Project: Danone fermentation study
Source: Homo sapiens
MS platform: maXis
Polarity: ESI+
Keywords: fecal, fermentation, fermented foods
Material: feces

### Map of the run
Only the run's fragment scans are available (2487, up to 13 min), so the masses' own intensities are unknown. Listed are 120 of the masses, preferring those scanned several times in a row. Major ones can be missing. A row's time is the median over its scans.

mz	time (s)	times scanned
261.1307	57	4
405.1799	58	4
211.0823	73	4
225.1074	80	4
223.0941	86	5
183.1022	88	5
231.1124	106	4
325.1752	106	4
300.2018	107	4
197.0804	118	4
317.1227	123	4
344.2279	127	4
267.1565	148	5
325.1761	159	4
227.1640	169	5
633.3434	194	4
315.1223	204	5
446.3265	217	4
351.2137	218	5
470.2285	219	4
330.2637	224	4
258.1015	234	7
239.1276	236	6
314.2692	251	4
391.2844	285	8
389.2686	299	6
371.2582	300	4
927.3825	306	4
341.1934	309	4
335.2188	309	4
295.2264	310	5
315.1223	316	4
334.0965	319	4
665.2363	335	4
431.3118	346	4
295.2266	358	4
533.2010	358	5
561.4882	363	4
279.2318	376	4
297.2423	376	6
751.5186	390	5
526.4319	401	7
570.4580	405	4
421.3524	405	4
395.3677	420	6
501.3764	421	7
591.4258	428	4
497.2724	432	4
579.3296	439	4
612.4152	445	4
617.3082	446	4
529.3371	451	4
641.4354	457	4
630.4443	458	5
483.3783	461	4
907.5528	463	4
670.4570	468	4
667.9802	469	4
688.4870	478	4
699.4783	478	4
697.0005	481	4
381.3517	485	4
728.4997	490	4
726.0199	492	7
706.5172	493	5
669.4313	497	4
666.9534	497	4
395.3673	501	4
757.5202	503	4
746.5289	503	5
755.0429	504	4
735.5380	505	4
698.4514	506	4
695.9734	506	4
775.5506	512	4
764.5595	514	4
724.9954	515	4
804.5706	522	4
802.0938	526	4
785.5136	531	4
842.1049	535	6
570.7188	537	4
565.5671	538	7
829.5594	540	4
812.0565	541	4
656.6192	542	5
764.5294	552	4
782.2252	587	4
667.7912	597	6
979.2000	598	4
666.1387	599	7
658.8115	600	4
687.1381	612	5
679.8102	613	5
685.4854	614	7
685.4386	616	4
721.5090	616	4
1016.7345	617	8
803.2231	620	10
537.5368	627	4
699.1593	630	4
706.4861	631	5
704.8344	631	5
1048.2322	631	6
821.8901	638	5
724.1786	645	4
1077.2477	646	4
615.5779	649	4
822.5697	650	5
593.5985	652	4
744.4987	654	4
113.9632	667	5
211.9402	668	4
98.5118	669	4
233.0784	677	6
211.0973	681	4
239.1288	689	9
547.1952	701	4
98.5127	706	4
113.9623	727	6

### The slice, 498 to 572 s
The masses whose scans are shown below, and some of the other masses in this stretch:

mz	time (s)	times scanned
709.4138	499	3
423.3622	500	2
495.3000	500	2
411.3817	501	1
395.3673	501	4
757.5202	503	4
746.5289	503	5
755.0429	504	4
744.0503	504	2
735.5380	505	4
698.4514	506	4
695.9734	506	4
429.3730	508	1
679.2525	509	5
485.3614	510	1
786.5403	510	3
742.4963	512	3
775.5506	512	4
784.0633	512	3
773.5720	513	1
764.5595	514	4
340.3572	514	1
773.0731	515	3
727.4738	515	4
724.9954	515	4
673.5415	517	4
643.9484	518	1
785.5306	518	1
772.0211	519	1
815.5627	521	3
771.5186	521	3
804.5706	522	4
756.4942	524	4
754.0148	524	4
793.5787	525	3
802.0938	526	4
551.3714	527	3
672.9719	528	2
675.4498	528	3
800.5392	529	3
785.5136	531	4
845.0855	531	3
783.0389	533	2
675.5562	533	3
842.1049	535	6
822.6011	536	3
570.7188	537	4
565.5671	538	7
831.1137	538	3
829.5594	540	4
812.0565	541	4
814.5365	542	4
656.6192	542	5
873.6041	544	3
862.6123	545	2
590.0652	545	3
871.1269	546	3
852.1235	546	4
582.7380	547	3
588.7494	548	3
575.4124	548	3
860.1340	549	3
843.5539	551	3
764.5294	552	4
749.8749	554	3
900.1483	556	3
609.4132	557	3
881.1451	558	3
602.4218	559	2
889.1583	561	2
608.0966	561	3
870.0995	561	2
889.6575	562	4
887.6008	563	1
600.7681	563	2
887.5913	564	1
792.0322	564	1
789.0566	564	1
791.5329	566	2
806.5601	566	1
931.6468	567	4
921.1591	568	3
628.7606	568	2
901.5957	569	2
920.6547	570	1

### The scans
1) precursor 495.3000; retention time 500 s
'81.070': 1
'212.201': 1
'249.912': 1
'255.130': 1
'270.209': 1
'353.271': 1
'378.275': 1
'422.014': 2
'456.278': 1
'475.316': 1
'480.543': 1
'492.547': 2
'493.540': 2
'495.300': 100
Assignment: Ion formula C29H45NaO3P+; adduct and structure open. Another ion of the same compound would help confirm this.

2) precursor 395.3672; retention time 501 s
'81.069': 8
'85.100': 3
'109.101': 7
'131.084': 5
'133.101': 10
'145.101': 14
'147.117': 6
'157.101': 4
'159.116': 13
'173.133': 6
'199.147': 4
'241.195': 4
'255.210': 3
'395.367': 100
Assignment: Ion formula probably C29H47+. Class: Steroids and steroid derivatives.
Peaks:
  m/z 81.069 C6H9+
  m/z 109.101 C8H13+
  m/z 131.084 C10H11+
  m/z 133.101 C10H13+
  m/z 145.101 C11H13+
  m/z 147.117 C11H15+
  m/z 157.101 C12H13+
  m/z 159.116 C12H15+
  m/z 173.133 C13H17+
  m/z 199.147 C15H19+
  m/z 241.195 C18H25+
  m/z 255.210 C19H27+
  m/z 395.367 C29H47+ precursor
Possible structures (probability):
  Ikshusterol, CCC(CCC(C)C1CCC2C3C(O)C=C4CC(O)CCC4(C)C3CCC12C)C(C)C as [M+H-2H2O]+ 19%
  Stigmast-4-ene-3,6-diol, CCC(CCC(C)C1CCC2C3CC(O)C4=CC(O)CCC4(C)C3CCC12C)C(C)C as [M+H-2H2O]+ 4%
  CCC(CCC(C)C1CCC2C3C=CC4=CC=CCC4(C)C3CCC12C)C(C)C as [M+H]+ 4%
  other 73%

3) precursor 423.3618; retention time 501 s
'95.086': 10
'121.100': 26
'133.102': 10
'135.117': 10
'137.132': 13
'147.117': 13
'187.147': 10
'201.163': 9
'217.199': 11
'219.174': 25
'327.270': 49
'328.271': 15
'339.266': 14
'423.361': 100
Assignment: C30H47O+; most likely C30H46O as [M+H]+. No structure assigned.
Peaks:
  m/z 95.086 C7H11+
  m/z 121.100 C9H13+
  m/z 133.102 C10H13+
  m/z 135.117 C10H15+
  m/z 137.132 C10H17+
  m/z 147.117 C11H15+
  m/z 187.147 C14H19+
  m/z 201.163 C15H21+
  m/z 219.174 C15H23O+
  m/z 423.361 C30H47O+ precursor

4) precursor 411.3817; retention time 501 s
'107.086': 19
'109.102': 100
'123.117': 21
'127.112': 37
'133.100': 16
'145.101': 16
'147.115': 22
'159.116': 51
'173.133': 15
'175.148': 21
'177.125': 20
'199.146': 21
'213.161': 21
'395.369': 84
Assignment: Ion formula probably C26H51O3+. A better scan would help confirm this.
Peaks:
  m/z 107.086 C8H11+
  m/z 109.102 C8H13+
  m/z 123.117 C9H15+
  m/z 127.112 C8H15O+
  m/z 133.100 C10H13+
  m/z 145.101 C11H13+
  m/z 159.116 C12H15+
  m/z 173.133 C13H17+
  m/z 175.148 C13H19+
Possible structures for C26H50O3 [M+H]+ (probability):
  octyl (Z,12R)-12-hydroxyoctadec-9-enoate, CCCCCCCCOC(=O)CCCCCCCC=CCC(O)CCCCCC 4%
  4-(oxolan-2-yl)butan-2-yl octadecanoate, CCCCCCCCCCCCCCCCCC(=O)OC(C)CCC1CCCO1 3%
  6-(oxiran-2-yl)hexyl octadecanoate, CCCCCCCCCCCCCCCCCC(=O)OCCCCCCC1CO1 3%
  other 90%

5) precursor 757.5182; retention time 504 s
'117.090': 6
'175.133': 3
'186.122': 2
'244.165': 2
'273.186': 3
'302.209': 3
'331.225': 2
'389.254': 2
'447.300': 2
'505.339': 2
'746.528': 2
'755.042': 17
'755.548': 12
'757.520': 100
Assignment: Low-mass fragments fit 117.090 C6H13O2+. No confident formula. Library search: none.

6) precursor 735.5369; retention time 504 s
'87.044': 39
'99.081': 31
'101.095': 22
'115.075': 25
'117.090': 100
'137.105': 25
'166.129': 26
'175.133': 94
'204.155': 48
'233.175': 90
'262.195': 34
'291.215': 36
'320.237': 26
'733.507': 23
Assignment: Low-mass fragments fit 87.044 C4H7O2+. No confident formula. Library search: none.

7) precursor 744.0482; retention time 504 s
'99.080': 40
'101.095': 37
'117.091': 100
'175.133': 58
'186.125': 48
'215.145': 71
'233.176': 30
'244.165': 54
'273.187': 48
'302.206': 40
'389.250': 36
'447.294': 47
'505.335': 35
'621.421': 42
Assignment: Low-mass fragments fit 117.091 C6H13O2+, 99.080 C6H11O+. No confident formula. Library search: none.

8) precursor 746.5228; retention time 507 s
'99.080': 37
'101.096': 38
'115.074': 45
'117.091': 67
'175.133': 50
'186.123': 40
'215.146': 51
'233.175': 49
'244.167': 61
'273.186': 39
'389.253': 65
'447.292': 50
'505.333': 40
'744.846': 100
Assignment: Low-mass fragments fit 117.091 C6H13O2+, 101.096 C6H13O+, 99.080 C6H11O+. No confident formula. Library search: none.

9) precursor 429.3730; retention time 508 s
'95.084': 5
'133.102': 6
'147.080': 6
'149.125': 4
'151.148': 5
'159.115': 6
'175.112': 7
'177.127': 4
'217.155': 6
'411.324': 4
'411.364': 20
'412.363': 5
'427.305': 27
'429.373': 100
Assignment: Ion formula C29H49O2+; adduct and structure open. A better scan would help confirm this.

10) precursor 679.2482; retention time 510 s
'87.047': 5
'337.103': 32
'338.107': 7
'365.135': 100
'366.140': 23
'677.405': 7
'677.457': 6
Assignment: Tentative formulas, best first: C27H43N4O14S+ 0.23. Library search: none.

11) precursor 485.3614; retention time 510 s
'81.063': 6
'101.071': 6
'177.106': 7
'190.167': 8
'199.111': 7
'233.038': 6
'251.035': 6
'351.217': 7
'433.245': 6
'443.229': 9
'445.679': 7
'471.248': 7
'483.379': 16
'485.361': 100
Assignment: Ion formula probably C29H50NaO4+. Another ion of the same compound would help confirm this.

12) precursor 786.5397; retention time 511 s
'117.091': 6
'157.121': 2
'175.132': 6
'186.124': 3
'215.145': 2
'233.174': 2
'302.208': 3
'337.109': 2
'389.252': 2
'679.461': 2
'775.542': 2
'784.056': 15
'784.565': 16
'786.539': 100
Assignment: Ion formula probably C44H78NNaO7P+. Another ion of the same compound would help confirm this.

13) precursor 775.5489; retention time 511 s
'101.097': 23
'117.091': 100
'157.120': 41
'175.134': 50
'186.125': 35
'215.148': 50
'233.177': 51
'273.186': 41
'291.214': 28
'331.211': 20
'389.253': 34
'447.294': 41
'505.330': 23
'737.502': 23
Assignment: Low-mass fragments fit 117.091 C6H13O2+. No confident formula. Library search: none.

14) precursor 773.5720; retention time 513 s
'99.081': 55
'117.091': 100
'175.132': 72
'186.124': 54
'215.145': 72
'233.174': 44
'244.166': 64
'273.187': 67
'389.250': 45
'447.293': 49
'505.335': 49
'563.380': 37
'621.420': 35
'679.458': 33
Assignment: Low-mass fragments fit 117.091 C6H13O2+, 99.081 C6H11O+. No confident formula. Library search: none.

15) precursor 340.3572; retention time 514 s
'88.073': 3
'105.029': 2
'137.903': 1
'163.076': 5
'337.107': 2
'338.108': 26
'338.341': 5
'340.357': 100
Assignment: Ion formula C22H46NO+; adduct and structure open. A better scan would help confirm this.

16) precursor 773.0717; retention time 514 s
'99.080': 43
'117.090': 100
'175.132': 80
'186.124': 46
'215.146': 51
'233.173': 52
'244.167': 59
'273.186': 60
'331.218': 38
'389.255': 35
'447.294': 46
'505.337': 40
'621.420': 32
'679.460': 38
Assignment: Low-mass fragments fit 99.080 C6H11O+. No confident formula. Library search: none.

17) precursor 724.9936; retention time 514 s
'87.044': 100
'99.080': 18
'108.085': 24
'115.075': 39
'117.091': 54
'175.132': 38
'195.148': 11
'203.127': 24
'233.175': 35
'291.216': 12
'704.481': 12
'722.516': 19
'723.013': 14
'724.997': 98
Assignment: Low-mass fragments fit 117.091 C6H13O2+, 99.080 C6H11O+, 87.044 C4H7O2+. No confident formula. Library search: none.

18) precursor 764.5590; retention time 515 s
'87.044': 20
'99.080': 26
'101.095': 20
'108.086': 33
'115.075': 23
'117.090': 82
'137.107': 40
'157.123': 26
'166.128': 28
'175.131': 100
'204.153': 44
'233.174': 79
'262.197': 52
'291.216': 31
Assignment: Ion formula probably C44H79NO7P+. A better scan would help confirm this.

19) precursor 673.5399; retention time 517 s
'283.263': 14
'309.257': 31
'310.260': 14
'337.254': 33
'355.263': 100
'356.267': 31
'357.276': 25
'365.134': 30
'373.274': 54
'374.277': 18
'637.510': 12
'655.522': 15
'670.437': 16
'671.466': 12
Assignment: Ion formula C42H73O6+; adduct and structure open. A better scan would help confirm this.

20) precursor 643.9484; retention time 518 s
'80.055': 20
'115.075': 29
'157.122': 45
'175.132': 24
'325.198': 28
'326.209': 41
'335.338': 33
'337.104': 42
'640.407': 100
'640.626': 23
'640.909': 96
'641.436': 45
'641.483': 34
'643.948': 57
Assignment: Low-mass fragments fit 157.122 C9H17O2+, 115.075 C6H11O2+. No confident formula. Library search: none.

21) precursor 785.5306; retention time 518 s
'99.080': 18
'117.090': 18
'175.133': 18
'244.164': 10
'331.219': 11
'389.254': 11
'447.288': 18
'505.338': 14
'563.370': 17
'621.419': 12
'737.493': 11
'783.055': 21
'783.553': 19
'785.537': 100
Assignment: Low-mass fragments fit 99.080 C6H11O+. No confident formula. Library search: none.

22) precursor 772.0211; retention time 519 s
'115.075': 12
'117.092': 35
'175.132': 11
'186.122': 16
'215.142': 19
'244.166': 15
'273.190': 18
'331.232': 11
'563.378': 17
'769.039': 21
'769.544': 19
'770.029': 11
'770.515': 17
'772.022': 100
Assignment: No confident formula. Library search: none.

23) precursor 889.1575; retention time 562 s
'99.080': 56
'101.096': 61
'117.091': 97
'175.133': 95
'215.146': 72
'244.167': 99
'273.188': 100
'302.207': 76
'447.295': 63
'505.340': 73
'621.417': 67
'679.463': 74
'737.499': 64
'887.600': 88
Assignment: Low-mass fragments fit 117.091 C6H13O2+, 101.096 C6H13O+, 99.080 C6H11O+. No confident formula. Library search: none.

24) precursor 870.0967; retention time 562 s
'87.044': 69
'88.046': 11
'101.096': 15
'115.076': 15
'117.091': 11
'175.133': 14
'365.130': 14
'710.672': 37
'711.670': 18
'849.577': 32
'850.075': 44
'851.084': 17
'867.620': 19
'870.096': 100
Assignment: Low-mass fragments fit 101.096 C6H13O+, 87.044 C4H7O2+. No confident formula. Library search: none.

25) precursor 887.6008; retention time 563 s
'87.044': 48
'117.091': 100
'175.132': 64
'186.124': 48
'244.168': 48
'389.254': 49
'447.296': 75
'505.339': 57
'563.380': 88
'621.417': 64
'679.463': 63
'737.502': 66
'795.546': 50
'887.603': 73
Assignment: Low-mass fragments fit 117.091 C6H13O2+, 87.044 C4H7O2+. No confident formula. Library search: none.

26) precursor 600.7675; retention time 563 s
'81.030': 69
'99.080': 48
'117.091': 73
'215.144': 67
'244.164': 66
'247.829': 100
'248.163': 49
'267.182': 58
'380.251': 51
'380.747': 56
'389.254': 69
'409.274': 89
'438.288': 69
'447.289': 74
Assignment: Low-mass fragments fit 117.091 C6H13O2+, 99.080 C6H11O+. No confident formula. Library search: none.

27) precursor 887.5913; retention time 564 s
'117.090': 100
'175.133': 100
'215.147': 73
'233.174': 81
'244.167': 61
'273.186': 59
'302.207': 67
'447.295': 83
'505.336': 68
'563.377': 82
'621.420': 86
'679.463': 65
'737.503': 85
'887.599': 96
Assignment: No confident formula. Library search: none.

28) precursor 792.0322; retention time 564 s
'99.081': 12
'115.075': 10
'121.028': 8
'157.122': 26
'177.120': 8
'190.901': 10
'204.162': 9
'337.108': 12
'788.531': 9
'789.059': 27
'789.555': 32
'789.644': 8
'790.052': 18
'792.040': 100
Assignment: Low-mass fragments fit 115.075 C6H11O2+. No confident formula. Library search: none.

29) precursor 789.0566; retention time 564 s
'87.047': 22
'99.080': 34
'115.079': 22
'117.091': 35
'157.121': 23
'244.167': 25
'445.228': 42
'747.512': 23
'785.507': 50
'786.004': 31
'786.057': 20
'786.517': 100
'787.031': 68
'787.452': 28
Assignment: Low-mass fragments fit 117.091 C6H13O2+, 99.080 C6H11O+. No confident formula. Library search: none.

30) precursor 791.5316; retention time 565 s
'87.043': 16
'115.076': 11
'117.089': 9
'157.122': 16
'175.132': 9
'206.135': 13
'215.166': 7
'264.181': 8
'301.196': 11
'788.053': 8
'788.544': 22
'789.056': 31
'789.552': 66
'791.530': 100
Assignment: Low-mass fragments fit 157.122 C9H17O2+, 87.043 C4H7O2+. No confident formula. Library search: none.

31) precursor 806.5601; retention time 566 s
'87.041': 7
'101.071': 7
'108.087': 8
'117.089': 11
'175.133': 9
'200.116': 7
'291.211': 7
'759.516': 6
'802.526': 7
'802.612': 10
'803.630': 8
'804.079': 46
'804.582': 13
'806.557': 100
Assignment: Low-mass fragments fit 101.071 C4H9N2O+. No confident formula. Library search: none.

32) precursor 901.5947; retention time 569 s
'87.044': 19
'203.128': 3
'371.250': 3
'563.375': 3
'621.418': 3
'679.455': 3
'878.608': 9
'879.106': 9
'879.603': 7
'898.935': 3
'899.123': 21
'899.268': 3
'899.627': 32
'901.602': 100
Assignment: Low-mass fragments fit 87.044 C4H7O2+. No confident formula. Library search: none.

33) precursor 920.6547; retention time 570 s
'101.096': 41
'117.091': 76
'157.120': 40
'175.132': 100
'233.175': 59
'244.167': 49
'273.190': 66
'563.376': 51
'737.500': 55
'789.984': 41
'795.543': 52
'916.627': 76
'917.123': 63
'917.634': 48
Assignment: Low-mass fragments fit 117.091 C6H13O2+, 101.096 C6H13O+. No confident formula. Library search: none.

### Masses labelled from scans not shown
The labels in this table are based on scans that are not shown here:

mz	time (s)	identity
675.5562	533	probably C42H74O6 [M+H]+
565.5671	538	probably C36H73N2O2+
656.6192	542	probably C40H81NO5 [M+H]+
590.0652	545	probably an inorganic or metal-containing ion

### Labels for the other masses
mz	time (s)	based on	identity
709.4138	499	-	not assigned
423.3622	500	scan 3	probably C30H46O [M+H]+
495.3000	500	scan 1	probably C29H45NaO3P+
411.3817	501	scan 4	tentatively C26H51O3+
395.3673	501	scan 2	tentatively C29H47+
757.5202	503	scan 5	not assigned
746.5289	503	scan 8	not assigned
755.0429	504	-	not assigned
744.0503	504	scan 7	not assigned
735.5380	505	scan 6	not assigned
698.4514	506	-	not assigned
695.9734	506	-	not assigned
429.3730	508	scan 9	probably C29H49O2+
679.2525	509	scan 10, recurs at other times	not assigned (perhaps background, or a peak's tail)
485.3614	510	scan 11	tentatively C29H50NaO4+
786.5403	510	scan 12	tentatively C44H78NNaO7P+
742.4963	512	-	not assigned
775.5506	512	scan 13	not assigned
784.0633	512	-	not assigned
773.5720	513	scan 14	not assigned
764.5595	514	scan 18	tentatively C44H79NO7P+
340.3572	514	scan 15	probably C22H46NO+
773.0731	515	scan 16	not assigned
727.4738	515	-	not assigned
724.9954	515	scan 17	not assigned
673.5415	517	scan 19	probably C42H73O6+
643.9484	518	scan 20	not assigned
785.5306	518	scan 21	not assigned
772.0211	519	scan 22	not assigned
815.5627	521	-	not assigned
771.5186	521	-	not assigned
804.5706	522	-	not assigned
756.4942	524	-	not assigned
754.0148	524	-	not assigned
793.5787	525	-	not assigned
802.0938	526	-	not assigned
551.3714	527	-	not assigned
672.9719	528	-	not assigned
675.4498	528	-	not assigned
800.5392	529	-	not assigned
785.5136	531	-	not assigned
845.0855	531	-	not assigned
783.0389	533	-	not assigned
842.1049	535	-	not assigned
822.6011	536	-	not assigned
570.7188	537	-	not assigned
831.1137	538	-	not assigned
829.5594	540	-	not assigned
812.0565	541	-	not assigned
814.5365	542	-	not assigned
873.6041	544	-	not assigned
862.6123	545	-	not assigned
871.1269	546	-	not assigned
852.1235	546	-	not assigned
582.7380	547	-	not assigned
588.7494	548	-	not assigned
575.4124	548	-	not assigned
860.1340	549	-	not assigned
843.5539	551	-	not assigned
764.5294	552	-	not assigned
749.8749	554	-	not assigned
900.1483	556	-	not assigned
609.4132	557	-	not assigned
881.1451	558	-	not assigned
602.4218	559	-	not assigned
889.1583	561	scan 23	not assigned
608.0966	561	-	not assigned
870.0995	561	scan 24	not assigned
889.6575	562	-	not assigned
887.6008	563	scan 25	not assigned
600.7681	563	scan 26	not assigned
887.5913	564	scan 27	not assigned
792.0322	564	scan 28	not assigned
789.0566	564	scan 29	not assigned
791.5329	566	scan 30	not assigned
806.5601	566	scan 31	not assigned
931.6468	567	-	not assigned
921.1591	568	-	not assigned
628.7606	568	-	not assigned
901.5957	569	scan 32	not assigned
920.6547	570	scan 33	not assigned